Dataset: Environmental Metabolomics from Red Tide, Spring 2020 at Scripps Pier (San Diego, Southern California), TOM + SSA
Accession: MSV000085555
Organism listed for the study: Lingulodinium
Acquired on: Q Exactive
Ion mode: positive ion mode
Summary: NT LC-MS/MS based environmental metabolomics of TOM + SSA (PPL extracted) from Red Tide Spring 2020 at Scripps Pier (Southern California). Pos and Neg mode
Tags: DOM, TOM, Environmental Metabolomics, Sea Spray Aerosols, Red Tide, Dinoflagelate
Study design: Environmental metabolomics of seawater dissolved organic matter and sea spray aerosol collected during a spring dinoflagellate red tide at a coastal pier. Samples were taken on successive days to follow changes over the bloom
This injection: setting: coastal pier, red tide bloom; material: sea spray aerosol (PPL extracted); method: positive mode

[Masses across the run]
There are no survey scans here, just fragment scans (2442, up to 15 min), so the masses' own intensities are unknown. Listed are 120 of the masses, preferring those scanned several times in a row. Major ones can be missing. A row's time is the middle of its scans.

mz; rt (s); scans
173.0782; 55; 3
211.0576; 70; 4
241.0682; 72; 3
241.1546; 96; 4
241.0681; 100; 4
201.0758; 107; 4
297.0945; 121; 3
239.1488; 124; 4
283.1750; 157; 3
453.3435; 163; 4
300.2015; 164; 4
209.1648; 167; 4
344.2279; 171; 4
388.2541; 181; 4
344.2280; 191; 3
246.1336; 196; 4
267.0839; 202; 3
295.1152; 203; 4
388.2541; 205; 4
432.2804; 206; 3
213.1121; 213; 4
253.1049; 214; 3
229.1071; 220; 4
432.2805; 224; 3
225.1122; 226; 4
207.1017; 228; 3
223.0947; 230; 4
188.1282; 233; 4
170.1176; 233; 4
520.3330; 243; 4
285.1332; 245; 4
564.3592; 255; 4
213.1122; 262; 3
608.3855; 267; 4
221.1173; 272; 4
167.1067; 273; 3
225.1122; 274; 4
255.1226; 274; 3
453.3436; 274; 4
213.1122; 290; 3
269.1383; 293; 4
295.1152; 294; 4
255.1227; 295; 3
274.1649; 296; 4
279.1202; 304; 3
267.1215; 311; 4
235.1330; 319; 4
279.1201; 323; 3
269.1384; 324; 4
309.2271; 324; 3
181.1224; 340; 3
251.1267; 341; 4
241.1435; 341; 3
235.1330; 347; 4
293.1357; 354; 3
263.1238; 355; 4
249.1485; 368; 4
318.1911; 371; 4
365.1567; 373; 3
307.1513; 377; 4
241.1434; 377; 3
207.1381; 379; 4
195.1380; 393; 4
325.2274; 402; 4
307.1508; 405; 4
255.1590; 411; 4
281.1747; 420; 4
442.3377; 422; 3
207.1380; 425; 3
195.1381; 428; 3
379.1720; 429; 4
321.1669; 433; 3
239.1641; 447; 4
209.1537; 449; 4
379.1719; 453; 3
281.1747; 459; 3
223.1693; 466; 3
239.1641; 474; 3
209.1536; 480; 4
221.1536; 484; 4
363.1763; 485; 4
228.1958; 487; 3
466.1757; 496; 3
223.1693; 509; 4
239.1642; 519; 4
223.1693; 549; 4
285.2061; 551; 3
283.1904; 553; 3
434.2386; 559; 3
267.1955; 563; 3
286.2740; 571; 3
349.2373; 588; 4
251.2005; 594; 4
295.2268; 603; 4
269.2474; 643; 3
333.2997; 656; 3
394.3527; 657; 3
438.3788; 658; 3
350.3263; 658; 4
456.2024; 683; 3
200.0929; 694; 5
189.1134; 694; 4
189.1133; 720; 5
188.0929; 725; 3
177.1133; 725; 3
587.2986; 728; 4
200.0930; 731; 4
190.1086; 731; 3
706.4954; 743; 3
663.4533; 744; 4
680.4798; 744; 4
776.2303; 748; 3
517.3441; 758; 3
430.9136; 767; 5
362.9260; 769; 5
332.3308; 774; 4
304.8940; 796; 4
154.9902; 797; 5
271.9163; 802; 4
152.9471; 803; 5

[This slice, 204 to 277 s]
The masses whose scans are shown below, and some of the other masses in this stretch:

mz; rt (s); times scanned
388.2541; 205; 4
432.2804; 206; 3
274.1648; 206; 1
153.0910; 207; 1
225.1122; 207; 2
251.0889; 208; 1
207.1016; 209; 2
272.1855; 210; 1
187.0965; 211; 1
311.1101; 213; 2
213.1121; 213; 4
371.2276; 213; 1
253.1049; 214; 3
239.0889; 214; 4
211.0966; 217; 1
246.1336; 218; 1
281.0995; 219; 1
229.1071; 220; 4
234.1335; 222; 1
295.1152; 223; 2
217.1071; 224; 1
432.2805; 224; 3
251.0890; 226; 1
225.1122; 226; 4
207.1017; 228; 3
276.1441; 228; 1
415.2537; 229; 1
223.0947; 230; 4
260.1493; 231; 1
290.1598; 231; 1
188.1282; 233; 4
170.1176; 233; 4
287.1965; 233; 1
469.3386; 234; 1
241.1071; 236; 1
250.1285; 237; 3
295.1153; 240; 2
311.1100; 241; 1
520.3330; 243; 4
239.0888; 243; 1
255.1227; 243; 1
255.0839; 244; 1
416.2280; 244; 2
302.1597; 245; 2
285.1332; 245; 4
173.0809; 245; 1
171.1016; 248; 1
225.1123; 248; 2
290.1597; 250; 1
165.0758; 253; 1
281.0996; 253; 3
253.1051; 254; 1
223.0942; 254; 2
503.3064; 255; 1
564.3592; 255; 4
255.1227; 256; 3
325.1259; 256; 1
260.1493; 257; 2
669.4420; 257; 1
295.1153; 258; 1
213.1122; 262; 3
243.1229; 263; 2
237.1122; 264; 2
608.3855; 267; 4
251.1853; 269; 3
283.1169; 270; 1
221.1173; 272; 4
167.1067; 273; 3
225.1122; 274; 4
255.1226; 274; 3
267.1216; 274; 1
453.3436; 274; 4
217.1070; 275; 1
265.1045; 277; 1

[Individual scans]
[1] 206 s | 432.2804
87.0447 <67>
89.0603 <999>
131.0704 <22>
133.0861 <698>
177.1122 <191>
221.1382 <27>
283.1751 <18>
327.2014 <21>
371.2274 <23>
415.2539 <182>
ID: Likely Nonaethylene glycol, OCCOCCOCCOCCOCCOCCOCCOCCOCCO (C18H38O10, [M+NH4]+). Likely class: Organooxygen compounds.
Structure candidates for C18H38O10 [M+NH4]+, most likely first:
  Nonaethylene glycol, OCCOCCOCCOCCOCCOCCOCCOCCOCCO: 88%
  not listed: 12%

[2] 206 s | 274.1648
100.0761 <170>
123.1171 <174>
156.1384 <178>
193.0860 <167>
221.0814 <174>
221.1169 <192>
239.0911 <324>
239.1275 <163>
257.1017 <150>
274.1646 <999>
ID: Tentative composition C13H24NO5+.

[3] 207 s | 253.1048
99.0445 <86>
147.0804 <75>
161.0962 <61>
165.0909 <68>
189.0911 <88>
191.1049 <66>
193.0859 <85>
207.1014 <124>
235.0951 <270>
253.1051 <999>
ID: Tentative composition C11H18NaO5+. A better scan would help confirm this.

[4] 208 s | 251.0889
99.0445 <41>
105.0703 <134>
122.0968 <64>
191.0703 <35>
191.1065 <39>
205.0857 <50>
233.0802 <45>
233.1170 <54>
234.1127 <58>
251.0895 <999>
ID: Tentative composition C11H16NaO5+.

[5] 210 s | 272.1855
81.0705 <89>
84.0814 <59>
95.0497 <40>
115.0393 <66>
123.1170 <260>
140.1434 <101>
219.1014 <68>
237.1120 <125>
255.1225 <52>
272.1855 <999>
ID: C14H26NO4+; most likely C14H25NO4 as [M+H]+. No structure assigned. A better scan would help confirm this.
Structure candidates for C14H25NO4 [M+H]+, most likely first:
  CC1(C)CC(OC(=O)CCCC(=O)O)CC(C)(C)N1: 7%
  COC(=O)CCC(=O)OC1CC(C)(C)NC(C)(C)C1: 5%
  not listed: 88%

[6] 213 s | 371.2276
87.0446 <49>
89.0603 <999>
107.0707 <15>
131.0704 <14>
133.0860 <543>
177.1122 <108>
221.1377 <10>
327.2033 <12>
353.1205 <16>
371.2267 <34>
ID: Ion formula C16H35O9+; adduct and structure open. Likely class: Organooxygen compounds.

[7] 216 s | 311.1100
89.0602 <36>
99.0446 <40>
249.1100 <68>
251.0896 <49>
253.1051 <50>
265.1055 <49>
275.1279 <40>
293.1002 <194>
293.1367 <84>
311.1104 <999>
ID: Tentative composition C13H20NaO7+.

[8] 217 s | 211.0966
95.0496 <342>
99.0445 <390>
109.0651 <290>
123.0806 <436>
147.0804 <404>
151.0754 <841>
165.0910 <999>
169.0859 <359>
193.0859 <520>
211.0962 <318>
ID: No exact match. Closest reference: artemisinin, CC1CCC2C(C)C(=O)OC3OC4(C)CCC1C32OO4 ([M+H-H2O]+ 265.1434), shifted by -54.0470 (-C4H6). (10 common, 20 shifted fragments) Ion formula C11H15O4+. The scaffold is a hypothesis.

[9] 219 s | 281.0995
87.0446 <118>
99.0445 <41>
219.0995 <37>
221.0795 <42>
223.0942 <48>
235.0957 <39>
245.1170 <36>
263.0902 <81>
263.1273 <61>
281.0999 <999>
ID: C12H18NaO6+; most likely C12H18O6 as [M+Na]+. No structure assigned.

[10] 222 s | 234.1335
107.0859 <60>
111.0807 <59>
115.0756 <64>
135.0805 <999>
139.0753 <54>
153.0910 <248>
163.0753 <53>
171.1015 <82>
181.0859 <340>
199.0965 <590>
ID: Ion formula C10H20NO5+; adduct and structure open.

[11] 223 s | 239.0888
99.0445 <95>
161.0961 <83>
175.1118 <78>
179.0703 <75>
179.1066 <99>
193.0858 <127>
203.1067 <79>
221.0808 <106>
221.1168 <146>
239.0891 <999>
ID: Tentative composition C10H16NaO5+.

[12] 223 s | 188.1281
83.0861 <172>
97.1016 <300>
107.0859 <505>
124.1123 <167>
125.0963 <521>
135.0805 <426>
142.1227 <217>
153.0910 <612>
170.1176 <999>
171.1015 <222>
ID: [M+H]+ of C9H17NO3; best candidate, uncertain: 9-amino-9-oxononanoic acid, NC(=O)CCCCCCCC(=O)O. Likely class: Fatty Acyls.
Structure candidates for C9H17NO3 [M+H]+, most likely first:
  9-amino-9-oxononanoic acid, NC(=O)CCCCCCCC(=O)O: 53%
  8-amino-7-oxononanoic acid, CC(N)C(=O)CCCCCC(=O)O: 7%
  8-amino-2-methyl-8-oxooctanoic acid, CC(CCCCCC(N)=O)C(=O)O: 5%
  not listed: 35%

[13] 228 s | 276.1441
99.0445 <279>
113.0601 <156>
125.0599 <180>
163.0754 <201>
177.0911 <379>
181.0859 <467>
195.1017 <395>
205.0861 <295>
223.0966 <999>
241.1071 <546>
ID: Ion formula C12H22NO6+; adduct and structure open.

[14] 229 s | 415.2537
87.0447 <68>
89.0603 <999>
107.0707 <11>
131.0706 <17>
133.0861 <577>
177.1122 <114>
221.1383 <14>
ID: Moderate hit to Nonaethylene glycol, C(COCCOCCO)OCCOCCOCCOCCOCCOCCO; C18H38O10 as [M+H]+. The formula is firmer than the structure. Belongs to Organic oxygen compounds / Organooxygen compounds.

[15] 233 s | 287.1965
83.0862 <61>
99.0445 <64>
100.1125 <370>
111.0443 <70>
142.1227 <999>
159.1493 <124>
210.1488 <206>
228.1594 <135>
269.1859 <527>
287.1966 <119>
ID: C14H27N2O4+; most likely C14H26N2O4 as [M+H]+. No structure assigned. Likely class: Fatty Acyls.
Structure candidates for C14H26N2O4 [M+H]+, most likely first:
  CC(=O)NCCCCCCNC(=O)CCCCC(=O)O (in silico): 17%
  not listed: 83%

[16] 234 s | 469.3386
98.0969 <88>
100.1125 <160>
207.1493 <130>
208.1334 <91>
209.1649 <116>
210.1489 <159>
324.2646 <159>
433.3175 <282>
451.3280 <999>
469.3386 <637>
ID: C24H45N4O5+; most likely C24H44N4O5 as [M+H]+. No structure assigned. Likely class: Lactams.

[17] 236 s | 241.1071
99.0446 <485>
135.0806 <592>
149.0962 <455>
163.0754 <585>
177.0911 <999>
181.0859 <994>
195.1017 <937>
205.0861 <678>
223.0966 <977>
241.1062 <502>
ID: C12H17O5+; most likely C12H16O5 as [M+H]+. No structure assigned.

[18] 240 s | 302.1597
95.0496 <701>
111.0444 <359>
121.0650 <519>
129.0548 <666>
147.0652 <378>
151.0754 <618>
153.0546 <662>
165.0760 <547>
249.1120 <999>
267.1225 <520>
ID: C14H24NO6+; most likely C14H20O6 as [M+NH4]+. No structure assigned.

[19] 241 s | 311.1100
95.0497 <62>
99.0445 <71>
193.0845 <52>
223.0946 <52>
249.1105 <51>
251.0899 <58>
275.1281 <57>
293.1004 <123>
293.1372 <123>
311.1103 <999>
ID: Ion formula C13H20NaO7+; adduct and structure open. Another ion of the same compound would help confirm this.

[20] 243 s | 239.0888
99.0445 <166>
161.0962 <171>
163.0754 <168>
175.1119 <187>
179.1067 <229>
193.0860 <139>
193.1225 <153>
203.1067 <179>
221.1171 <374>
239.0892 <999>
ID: Ion formula C10H16NaO5+; adduct and structure open. Another ion of the same compound would help confirm this.

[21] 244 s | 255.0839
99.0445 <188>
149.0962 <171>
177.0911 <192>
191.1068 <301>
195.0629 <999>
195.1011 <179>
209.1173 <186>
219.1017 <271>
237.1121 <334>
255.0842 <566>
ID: Ion formula C10H16NaO6+; adduct and structure open.

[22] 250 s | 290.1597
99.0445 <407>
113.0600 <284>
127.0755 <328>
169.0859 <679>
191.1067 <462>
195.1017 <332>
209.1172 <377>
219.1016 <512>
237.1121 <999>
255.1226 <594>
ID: Ion formula C13H24NO6+; adduct and structure open.

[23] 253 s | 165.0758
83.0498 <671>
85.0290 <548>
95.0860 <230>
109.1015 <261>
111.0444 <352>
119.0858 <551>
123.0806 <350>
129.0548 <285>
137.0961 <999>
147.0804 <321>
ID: C6H13O5+; most likely C6H12O5 as [M+H]+. No structure assigned. Some main peaks are unassigned, so the spectrum may be mixed.

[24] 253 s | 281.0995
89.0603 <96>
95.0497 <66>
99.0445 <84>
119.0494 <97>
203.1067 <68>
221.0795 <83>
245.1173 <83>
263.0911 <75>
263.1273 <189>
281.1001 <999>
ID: Tentative composition C12H18NaO6+.

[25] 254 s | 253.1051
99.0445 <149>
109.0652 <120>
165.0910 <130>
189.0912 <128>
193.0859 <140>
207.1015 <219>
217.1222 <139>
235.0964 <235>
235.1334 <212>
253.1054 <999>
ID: Ion formula C11H18NaO5+; adduct and structure open. Another ion of the same compound would help confirm this.

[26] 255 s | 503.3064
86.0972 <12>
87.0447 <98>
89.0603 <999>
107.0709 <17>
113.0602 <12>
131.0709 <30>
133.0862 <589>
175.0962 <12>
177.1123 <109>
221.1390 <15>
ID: C22H46O12, seen as [M+H]+. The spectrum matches undecaethylene glycol, OCCOCCOCCOCCOCCOCCOCCOCCOCCOCCOCCO (MSI level 2). Compound class: Organic oxygen compounds / Organooxygen compounds.

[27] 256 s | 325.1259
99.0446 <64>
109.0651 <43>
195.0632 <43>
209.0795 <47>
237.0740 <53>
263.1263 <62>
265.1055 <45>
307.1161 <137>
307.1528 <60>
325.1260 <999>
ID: Tentative composition C14H22NaO7+. A better scan would help confirm this.

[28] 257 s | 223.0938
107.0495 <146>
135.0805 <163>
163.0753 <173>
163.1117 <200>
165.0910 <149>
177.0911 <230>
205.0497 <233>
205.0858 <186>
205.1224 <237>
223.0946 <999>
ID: Tentative composition C10H16NaO4+.

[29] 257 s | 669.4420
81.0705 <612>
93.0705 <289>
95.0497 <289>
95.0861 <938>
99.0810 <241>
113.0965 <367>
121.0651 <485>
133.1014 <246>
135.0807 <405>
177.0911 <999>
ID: Tentative formulas, best first: C33H65O13+, score 0.72. The first would be C33H64O13 as [M+H]+. By mass alone: 121.0651 C8H9O+, 113.0965 C7H13O+, 95.0861 C7H11+, 95.0497 C6H7O+, 81.0705 C6H9+.

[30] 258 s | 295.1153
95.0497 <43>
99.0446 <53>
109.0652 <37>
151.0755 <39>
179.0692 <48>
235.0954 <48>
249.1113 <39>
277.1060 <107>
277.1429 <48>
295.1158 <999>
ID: C13H20NaO6+; most likely C13H20O6 as [M+Na]+. No structure assigned.

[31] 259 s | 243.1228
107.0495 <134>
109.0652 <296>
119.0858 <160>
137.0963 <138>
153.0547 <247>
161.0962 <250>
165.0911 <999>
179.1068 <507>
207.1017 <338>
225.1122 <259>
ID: C12H19O5+; most likely C12H18O5 as [M+H]+. No structure assigned.

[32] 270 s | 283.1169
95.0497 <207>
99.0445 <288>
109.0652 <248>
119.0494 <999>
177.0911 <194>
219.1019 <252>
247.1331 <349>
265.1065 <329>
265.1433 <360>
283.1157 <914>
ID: Precursor loses H2O to 265.1065, CH2O2 + H2O to 219.1019. By mass alone: 109.0652 C7H9O+, 99.0445 C5H7O2+, 95.0497 C6H7O+.

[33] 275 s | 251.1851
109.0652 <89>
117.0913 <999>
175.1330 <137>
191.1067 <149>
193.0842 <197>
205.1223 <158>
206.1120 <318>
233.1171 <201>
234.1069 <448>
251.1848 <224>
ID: C12H27O5+; most likely C12H26O5 as [M+H]+. No structure assigned.

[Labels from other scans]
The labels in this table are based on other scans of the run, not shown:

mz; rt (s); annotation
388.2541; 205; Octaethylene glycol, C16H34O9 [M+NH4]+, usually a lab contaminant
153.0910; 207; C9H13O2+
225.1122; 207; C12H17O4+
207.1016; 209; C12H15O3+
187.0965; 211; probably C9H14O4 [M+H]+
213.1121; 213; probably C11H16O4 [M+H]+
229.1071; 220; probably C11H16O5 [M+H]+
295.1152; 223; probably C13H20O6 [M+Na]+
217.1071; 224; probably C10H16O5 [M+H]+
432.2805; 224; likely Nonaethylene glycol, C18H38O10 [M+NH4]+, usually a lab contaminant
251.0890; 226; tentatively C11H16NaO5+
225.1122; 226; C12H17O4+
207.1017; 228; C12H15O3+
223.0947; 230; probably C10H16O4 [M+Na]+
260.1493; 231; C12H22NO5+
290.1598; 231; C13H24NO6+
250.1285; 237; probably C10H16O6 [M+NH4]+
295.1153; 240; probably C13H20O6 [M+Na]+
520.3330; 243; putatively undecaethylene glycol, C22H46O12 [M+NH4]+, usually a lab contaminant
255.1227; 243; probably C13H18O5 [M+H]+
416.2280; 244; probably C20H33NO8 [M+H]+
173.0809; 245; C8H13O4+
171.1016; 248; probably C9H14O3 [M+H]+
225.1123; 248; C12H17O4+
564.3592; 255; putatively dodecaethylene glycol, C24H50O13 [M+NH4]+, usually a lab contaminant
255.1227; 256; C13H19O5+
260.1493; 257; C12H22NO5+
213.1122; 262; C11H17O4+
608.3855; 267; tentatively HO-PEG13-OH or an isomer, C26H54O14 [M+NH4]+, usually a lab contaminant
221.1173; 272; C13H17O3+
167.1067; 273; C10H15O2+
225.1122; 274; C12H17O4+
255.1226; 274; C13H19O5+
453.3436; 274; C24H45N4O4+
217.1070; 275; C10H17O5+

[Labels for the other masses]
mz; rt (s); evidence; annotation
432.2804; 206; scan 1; likely Nonaethylene glycol, C18H38O10 [M+NH4]+, usually a lab contaminant
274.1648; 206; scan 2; tentatively C13H24NO5+
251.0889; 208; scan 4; tentatively C11H16NaO5+
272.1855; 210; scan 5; probably C14H25NO4 [M+H]+
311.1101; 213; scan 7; tentatively C13H20NaO7+
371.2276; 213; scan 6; C16H35O9+, in a PEG-type series, so probably a contaminant
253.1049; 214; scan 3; tentatively C11H18NaO5+
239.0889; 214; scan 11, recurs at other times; tentatively C10H16NaO5+ (perhaps background, or a peak's tail)
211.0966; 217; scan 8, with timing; probably [M+H-H2O]+ of the molecule that gives 229.1071 (C11H16O5)
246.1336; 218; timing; probably [M+NH4]+ of the molecule that gives 229.1071 (C11H16O5)
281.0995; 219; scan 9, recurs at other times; probably C12H18O6 [M+Na]+ (perhaps background, or a peak's tail)
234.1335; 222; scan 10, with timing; probably [M+NH4]+ of the molecule that gives 217.1071 (C10H16O5)
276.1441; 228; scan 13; C12H22NO6+
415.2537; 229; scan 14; tentatively Nonaethylene glycol or an isomer, C18H38O10 [M+H]+, usually a lab contaminant
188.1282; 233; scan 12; tentatively 9-amino-9-oxononanoic acid, C9H17NO3 [M+H]+
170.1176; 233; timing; probably [M+H-H2O]+ of the molecule that gives 188.1282 (tentatively 9-amino-9-oxononanoic acid)
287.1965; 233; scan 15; probably C14H26N2O4 [M+H]+
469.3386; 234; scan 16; probably C24H44N4O5 [M+H]+
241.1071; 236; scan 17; probably C12H16O5 [M+H]+
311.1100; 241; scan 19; probably C13H20NaO7+
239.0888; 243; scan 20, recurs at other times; probably C10H16NaO5+ (perhaps background, or a peak's tail)
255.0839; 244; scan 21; probably C10H16NaO6+
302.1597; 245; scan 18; probably C14H20O6 [M+NH4]+
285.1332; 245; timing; probably [M+H]+ of the molecule that gives 302.1597 (C14H20O6)
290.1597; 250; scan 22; C13H24NO6+
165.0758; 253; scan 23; probably C6H12O5 [M+H]+ (the spectrum may be mixed)
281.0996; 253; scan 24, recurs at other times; tentatively C12H18NaO6+ (perhaps background, or a peak's tail)
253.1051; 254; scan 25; probably C11H18NaO5+
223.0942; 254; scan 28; tentatively C10H16NaO4+
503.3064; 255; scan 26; putatively undecaethylene glycol, C22H46O12 [M+H]+, usually a lab contaminant
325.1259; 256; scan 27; tentatively C14H22NaO7+
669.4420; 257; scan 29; no label
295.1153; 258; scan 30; probably C13H20O6 [M+Na]+
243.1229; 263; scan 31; probably C12H18O5 [M+H]+
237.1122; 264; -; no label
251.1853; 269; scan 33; probably C12H26O5 [M+H]+
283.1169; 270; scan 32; no label
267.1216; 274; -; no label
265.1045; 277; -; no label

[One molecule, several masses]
- At 220 s, 3 masses probably come from one molecule, C11H16O5: 229.1071 [M+H]+, 246.1336 [M+NH4]+ and 211.0966 [M+H-H2O]+.
- At 224 s, 2 masses probably come from one molecule, C10H16O5: 217.1071 [M+H]+ and 234.1335 [M+NH4]+.
- At 233 s, 2 masses probably come from one molecule, tentatively 9-amino-9-oxononanoic acid (C9H17NO3): 188.1282 [M+H]+ and 170.1176 [M+H-H2O]+.
- At 245 s, 2 masses probably come from one molecule, C14H20O6: 302.1597 [M+NH4]+ and 285.1332 [M+H]+.